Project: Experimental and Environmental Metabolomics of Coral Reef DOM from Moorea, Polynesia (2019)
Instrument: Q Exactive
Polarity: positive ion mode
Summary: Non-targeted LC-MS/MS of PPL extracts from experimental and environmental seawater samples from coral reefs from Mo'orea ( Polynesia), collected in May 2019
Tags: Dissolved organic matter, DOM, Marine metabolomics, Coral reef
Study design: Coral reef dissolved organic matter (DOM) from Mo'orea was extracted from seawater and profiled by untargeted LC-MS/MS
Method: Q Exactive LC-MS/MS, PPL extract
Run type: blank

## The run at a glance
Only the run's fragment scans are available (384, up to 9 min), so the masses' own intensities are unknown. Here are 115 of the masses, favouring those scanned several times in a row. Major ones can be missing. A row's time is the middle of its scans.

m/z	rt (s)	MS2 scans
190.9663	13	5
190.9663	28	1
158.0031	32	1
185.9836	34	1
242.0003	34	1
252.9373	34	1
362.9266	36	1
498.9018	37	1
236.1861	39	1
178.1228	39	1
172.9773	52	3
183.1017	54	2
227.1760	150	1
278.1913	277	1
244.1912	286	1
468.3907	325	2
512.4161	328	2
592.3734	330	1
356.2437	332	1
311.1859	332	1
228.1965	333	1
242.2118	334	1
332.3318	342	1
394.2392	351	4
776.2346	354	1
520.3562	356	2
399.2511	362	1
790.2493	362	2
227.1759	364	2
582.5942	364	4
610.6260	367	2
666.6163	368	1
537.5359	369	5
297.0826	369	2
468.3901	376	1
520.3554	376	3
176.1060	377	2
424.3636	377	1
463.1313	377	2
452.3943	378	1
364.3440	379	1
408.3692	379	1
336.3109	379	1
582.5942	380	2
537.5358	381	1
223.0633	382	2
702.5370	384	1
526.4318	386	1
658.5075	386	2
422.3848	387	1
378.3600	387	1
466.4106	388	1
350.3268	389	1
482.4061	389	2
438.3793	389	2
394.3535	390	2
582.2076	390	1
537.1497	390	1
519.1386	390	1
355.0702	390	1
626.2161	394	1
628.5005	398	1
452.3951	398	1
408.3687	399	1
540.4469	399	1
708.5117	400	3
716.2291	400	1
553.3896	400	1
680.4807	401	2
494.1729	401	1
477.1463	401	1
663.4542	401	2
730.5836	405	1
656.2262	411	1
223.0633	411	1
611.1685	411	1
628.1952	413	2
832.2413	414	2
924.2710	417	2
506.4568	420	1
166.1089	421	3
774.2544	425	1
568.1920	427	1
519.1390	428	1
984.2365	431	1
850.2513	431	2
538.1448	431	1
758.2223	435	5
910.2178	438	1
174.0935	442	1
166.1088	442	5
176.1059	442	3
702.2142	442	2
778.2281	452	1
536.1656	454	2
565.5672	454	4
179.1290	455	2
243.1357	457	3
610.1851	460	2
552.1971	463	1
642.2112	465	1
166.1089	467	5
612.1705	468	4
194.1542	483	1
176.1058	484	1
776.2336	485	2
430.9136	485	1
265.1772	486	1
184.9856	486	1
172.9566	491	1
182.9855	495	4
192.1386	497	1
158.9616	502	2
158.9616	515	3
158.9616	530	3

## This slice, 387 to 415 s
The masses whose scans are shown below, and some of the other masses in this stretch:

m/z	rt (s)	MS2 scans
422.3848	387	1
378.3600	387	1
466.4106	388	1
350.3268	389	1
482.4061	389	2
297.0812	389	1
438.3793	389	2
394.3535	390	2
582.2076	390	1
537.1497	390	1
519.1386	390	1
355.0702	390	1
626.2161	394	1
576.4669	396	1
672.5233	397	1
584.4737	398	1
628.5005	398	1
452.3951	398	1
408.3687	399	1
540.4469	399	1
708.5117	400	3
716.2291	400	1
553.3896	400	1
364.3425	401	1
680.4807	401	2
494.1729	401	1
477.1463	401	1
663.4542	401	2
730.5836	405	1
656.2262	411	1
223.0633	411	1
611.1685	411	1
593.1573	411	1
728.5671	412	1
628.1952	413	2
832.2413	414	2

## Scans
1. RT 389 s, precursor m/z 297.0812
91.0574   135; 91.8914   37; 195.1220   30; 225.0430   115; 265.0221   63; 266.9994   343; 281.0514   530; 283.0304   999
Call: Likely iron adduct ion: FeC10H25O4S+.

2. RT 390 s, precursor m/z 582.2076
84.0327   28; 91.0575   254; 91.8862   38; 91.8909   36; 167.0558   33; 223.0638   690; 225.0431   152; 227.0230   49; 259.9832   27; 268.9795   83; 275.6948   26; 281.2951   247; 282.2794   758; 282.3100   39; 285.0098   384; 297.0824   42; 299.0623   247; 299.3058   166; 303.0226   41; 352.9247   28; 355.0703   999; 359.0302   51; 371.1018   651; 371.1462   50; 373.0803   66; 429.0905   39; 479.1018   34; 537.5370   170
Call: Reads as siloxane background ion.

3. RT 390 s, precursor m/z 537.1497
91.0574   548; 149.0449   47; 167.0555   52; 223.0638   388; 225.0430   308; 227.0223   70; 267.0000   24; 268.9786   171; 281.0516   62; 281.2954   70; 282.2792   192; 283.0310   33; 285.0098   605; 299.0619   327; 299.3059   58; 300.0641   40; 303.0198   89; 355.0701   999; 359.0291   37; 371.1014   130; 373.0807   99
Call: Reads as siloxane background ion.

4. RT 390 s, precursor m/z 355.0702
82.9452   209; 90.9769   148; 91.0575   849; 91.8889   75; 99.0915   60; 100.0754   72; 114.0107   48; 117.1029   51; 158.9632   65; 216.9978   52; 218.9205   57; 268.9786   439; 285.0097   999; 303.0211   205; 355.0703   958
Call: Fragments with one fitting formula: 117.1029 C5H13N2O+, 99.0915 C5H11N2+. No formula scored well. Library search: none.

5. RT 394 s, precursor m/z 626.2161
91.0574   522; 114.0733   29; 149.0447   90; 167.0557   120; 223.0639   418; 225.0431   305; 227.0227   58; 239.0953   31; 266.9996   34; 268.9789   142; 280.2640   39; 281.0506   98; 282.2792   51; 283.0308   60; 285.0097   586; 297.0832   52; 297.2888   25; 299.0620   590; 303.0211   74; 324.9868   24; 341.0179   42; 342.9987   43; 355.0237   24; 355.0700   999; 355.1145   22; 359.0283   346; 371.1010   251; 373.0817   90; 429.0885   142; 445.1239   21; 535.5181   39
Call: Reads as siloxane background ion.

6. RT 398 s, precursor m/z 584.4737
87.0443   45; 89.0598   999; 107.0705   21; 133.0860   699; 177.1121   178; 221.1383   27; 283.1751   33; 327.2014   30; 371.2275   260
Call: Tentatively CCCCCCCCCCCCCCOCCOCCOCCOCCOCCOCCOCCOCCO or a related isomer (C30H62O9, [M+NH4]+). Class: Organooxygen compounds.
Peak formulas, by exact mass: 87.0443 C4H7O2+ | 89.0598 C4H9O2+ | 133.0860 C6H13O3+ | 177.1121 C8H17O4+ | 371.2275 C16H35O9+

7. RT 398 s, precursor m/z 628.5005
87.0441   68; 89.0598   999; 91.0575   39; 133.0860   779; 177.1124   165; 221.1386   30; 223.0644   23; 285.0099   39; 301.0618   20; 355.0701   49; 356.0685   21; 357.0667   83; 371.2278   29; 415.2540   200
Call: Tentatively CCCCCCCCCCCCCCOCCOCCOCCOCCOCCOCCOCCOCCOCCO or a related isomer (C32H66O10, [M+NH4]+).
Peak formulas, by exact mass: 87.0441 C4H7O2+ | 89.0598 C4H9O2+ | 133.0860 C6H13O3+ | 177.1124 C8H17O4+ | 415.2540 C18H39O10+

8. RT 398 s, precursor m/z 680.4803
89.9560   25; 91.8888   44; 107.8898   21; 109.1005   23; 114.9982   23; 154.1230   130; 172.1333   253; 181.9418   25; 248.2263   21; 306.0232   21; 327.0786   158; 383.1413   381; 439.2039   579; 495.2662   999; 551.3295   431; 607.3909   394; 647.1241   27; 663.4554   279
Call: Likely Tris(2,4-di-tert-butylphenyl)phosphate, CC(C)(C)c1ccc(OP(=O)(Oc2ccc(C(C)(C)C)cc2C(C)(C)C)Oc2ccc(C(C)(C)C)cc2C(C)(C)C)c(C(C)(C)C)c1 (C42H63O4P, [M+NH4]+). Class: Organic phosphoric acids and derivatives.
Structure candidates for C42H63O4P [M+NH4]+, most likely first: Tris(2,4-di-tert-butylphenyl)phosphate, CC(C)(C)c1ccc(OP(=O)(Oc2ccc(C(C)(C)C)cc2C(C)(C)C)Oc2ccc(C(C)(C)C)cc2C(C)(C)C)c(C(C)(C)C)c1 (0.82) | not listed (0.18)
Peak formulas, by exact mass: 154.1230 C9H16NO+ | 383.1413 C22H24O4P+ | 439.2039 C26H32O4P+ | 495.2662 C30H40O4P+ | 551.3295 C34H48O4P+ | 607.3909 C38H56O4P+ loss of C4H11N | 663.4554 C42H64O4P+ loss of NH3

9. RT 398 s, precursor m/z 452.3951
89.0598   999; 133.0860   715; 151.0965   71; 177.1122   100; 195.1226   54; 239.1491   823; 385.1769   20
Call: Likely CCCCCCCCCCCCCCOCCOCCOCCOCCOCCO or a close isomer (C24H50O6, [M+NH4]+).
Peak formulas, by exact mass: 151.0965 C6H15O4+ | 195.1226 C8H19O5+ | 239.1491 C10H23O6+

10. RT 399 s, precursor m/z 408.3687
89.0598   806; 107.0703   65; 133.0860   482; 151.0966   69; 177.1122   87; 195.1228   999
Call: Tentatively 2-[2-[2-(2-tetradecoxyethoxy)ethoxy]ethoxy]ethanol, CCCCCCCCCCCCCCOCCOCCOCCOCCO or a related isomer (C22H46O5, [M+NH4]+). Class: Organooxygen compounds.
Peak formulas, by exact mass: 107.0703 C4H11O3+ | 151.0966 C6H15O4+ | 195.1228 C8H19O5+

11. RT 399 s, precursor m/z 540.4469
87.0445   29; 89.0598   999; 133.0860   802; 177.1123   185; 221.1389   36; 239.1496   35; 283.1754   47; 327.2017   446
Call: Tentatively CCCCCCCCCCCCCCOCCOCCOCCOCCOCCOCCOCCO or a related isomer (C28H58O8, [M+NH4]+). Class: Organooxygen compounds.
Peak formulas, by exact mass: 283.1754 C12H27O7+ | 327.2017 C14H31O8+

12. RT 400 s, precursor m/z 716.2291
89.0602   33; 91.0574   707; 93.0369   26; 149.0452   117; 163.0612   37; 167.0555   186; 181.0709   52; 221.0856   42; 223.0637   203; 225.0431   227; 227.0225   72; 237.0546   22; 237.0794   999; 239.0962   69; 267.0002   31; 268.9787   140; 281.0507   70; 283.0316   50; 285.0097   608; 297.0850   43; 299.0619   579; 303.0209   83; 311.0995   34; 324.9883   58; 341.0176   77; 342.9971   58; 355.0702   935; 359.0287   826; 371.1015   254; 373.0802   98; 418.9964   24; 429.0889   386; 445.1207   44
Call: Reads as siloxane background ion.

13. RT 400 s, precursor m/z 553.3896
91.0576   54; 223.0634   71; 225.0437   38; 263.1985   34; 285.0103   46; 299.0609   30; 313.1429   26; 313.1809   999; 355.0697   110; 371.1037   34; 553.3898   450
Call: Best ion formula, uncertain: C30H58NaO5S+.
Structure candidates for C30H58O5S [M+Na]+, most likely first: Didodecyl 3,3'-sulphinylbispropionate, CCCCCCCCCCCCOC(=O)CC[S+]([O-])CCC(=O)OCCCCCCCCCCCC (0.37) | not listed (0.63)
Peak formulas, by exact mass: 91.0576 C4H11S+ | 223.0634 C8H15O5S+ | 313.1809 C15H30NaO3S+ | 553.3898 C30H58NaO5S+ precursor

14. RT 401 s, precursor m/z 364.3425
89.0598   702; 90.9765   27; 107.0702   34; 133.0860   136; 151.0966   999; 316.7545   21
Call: Tentatively 2-[2-(2-tetradecoxyethoxy)ethoxy]ethanol, CCCCCCCCCCCCCCOCCOCCOCCO or a related isomer (C20H42O4, [M+NH4]+). Class: Organooxygen compounds.
Peak formulas, by exact mass: 151.0966 C6H15O4+

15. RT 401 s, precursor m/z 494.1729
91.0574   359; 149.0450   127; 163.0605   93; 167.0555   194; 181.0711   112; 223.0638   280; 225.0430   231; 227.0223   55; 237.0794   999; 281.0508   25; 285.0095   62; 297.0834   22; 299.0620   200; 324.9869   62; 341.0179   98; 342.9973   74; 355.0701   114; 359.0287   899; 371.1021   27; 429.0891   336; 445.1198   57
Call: Reads as siloxane background ion.

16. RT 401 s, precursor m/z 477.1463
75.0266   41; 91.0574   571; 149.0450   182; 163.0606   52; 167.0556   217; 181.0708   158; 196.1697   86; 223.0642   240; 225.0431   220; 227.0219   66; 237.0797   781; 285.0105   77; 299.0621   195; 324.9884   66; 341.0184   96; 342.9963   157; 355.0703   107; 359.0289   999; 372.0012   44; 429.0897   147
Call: Reads as siloxane background ion.

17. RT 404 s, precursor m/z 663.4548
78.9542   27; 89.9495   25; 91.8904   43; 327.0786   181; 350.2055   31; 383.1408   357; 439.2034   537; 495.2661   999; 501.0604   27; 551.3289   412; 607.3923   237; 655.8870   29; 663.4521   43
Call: Elutes with scan 8, and together they fit one molecule, C42H63O4P, as [M+NH4]+ there and [M+H]+ here. C42H63O4P, seen as [M+H]+. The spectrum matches Tris(2,4-di-tert-butylphenyl)phosphate, CC(C)(C)c1ccc(OP(=O)(Oc2ccc(C(C)(C)C)cc2C(C)(C)C)Oc2ccc(C(C)(C)C)cc2C(C)(C)C)c(C(C)(C)C)c1 (MSI level 2). Compound class: Organic acids and derivatives > Organic phosphoric acids and derivatives.
Peak formulas, by exact mass: 383.1408 C22H24O4P+ | 439.2034 C26H32O4P+ | 495.2661 C30H40O4P+ | 551.3289 C34H48O4P+ | 607.3923 C38H56O4P+ loss of C4H8 | 663.4521 C42H64O4P+ precursor

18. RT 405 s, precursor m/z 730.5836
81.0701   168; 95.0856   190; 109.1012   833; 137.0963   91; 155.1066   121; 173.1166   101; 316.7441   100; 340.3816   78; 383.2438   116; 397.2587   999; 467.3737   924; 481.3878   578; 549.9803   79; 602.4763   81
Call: Formula candidates: C41H80NO9+, score 0.73. The first would be C41H79NO9 as [M+H]+. Assuming C41H80NO9+: peaks explained: 481.3878 C29H53O5+, 467.3737 C28H51O5+, 397.2587 C22H37O6+, 383.2438 C21H35O6+, 173.1166 C9H17O3+, 155.1066 C9H15O2+, 137.0963 C9H13O+, 109.1012 C8H13+, 95.0856 C7H11+, 81.0701 C6H9+. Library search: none.

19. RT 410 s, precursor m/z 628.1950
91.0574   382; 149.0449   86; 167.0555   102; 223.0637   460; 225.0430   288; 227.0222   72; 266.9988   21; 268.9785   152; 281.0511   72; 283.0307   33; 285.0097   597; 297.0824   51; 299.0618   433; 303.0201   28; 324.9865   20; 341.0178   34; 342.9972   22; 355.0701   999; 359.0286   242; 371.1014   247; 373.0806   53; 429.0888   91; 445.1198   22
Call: Reads as siloxane background ion.

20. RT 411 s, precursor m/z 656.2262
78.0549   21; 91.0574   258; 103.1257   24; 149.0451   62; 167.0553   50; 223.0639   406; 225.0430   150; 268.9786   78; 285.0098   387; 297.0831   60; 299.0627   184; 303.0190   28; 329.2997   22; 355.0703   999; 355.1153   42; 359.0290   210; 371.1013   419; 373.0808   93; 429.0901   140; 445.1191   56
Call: Reads as siloxane background ion.

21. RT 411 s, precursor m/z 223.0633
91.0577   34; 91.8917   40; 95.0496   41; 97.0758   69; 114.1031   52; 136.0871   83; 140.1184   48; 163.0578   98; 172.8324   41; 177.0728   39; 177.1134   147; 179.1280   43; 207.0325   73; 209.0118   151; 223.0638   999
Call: Fragments with one fitting formula: 97.0758 C5H9N2+, 95.0496 C6H7O+. No formula scored well. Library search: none.

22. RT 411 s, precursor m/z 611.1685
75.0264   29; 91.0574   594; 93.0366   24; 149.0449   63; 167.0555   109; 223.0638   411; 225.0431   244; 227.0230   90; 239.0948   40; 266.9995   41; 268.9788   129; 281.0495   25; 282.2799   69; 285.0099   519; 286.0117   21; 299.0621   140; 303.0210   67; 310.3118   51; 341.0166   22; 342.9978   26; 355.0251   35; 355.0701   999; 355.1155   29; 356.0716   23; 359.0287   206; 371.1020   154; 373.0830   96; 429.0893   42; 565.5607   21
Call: Reads as siloxane background ion.

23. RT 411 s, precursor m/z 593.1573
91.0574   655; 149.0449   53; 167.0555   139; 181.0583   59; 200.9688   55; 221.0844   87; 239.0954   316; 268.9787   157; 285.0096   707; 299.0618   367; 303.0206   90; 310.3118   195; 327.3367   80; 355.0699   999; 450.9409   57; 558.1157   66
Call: Reads as siloxane background ion.

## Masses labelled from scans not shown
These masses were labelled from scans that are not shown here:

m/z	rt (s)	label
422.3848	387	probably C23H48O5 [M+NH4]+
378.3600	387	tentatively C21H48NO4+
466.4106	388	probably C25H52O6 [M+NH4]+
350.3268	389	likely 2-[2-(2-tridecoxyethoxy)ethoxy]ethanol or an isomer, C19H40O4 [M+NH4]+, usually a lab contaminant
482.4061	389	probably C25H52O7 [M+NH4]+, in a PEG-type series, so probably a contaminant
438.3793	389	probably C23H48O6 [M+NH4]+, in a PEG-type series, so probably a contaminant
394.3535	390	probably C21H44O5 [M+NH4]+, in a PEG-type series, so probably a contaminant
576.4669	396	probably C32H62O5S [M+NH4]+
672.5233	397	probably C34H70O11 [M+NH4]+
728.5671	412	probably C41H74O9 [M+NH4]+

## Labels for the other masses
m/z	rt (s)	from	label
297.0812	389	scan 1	probably an iron adduct ion
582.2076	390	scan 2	probably a siloxane background ion
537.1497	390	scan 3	probably a siloxane background ion
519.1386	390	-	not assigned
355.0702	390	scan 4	not assigned
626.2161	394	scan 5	probably a siloxane background ion
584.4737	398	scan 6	tentatively CCCCCCCCCCCCCCOCCOCCOCCOCCOCCOCCOCCOCCO or an isomer, C30H62O9 [M+NH4]+, usually a lab contaminant
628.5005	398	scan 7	tentatively CCCCCCCCCCCCCCOCCOCCOCCOCCOCCOCCOCCOCCOCCO or an isomer, C32H66O10 [M+NH4]+, usually a lab contaminant
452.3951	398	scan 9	likely CCCCCCCCCCCCCCOCCOCCOCCOCCOCCO or an isomer, C24H50O6 [M+NH4]+, usually a lab contaminant
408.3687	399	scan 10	tentatively 2-[2-[2-(2-tetradecoxyethoxy)ethoxy]ethoxy]ethanol or an isomer, C22H46O5 [M+NH4]+, usually a lab contaminant
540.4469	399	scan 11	tentatively CCCCCCCCCCCCCCOCCOCCOCCOCCOCCOCCOCCO or an isomer, C28H58O8 [M+NH4]+, usually a lab contaminant
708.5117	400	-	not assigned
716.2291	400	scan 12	probably a siloxane background ion
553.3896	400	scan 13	tentatively C30H58NaO5S+
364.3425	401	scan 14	tentatively 2-[2-(2-tetradecoxyethoxy)ethoxy]ethanol or an isomer, C20H42O4 [M+NH4]+, usually a lab contaminant
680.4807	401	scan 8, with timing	probably [M+NH4]+ of the molecule that gives 663.4542 (putatively Tris(2,4-di-tert-butylphenyl)phosphate), usually a lab contaminant
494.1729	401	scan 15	probably a siloxane background ion
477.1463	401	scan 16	probably a siloxane background ion
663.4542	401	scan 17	putatively Tris(2,4-di-tert-butylphenyl)phosphate, C42H63O4P [M+H]+, usually a lab contaminant
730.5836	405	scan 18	not assigned
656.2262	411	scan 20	probably a siloxane background ion
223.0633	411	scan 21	not assigned
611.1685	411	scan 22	probably a siloxane background ion
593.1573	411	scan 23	probably a siloxane background ion
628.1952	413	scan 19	probably a siloxane background ion
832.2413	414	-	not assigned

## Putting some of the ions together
- At 401 s, 2 masses probably come from one molecule, putatively Tris(2,4-di-tert-butylphenyl)phosphate (C42H63O4P), usually a lab contaminant: 663.4542 [M+H]+ and 680.4807 [M+NH4]+.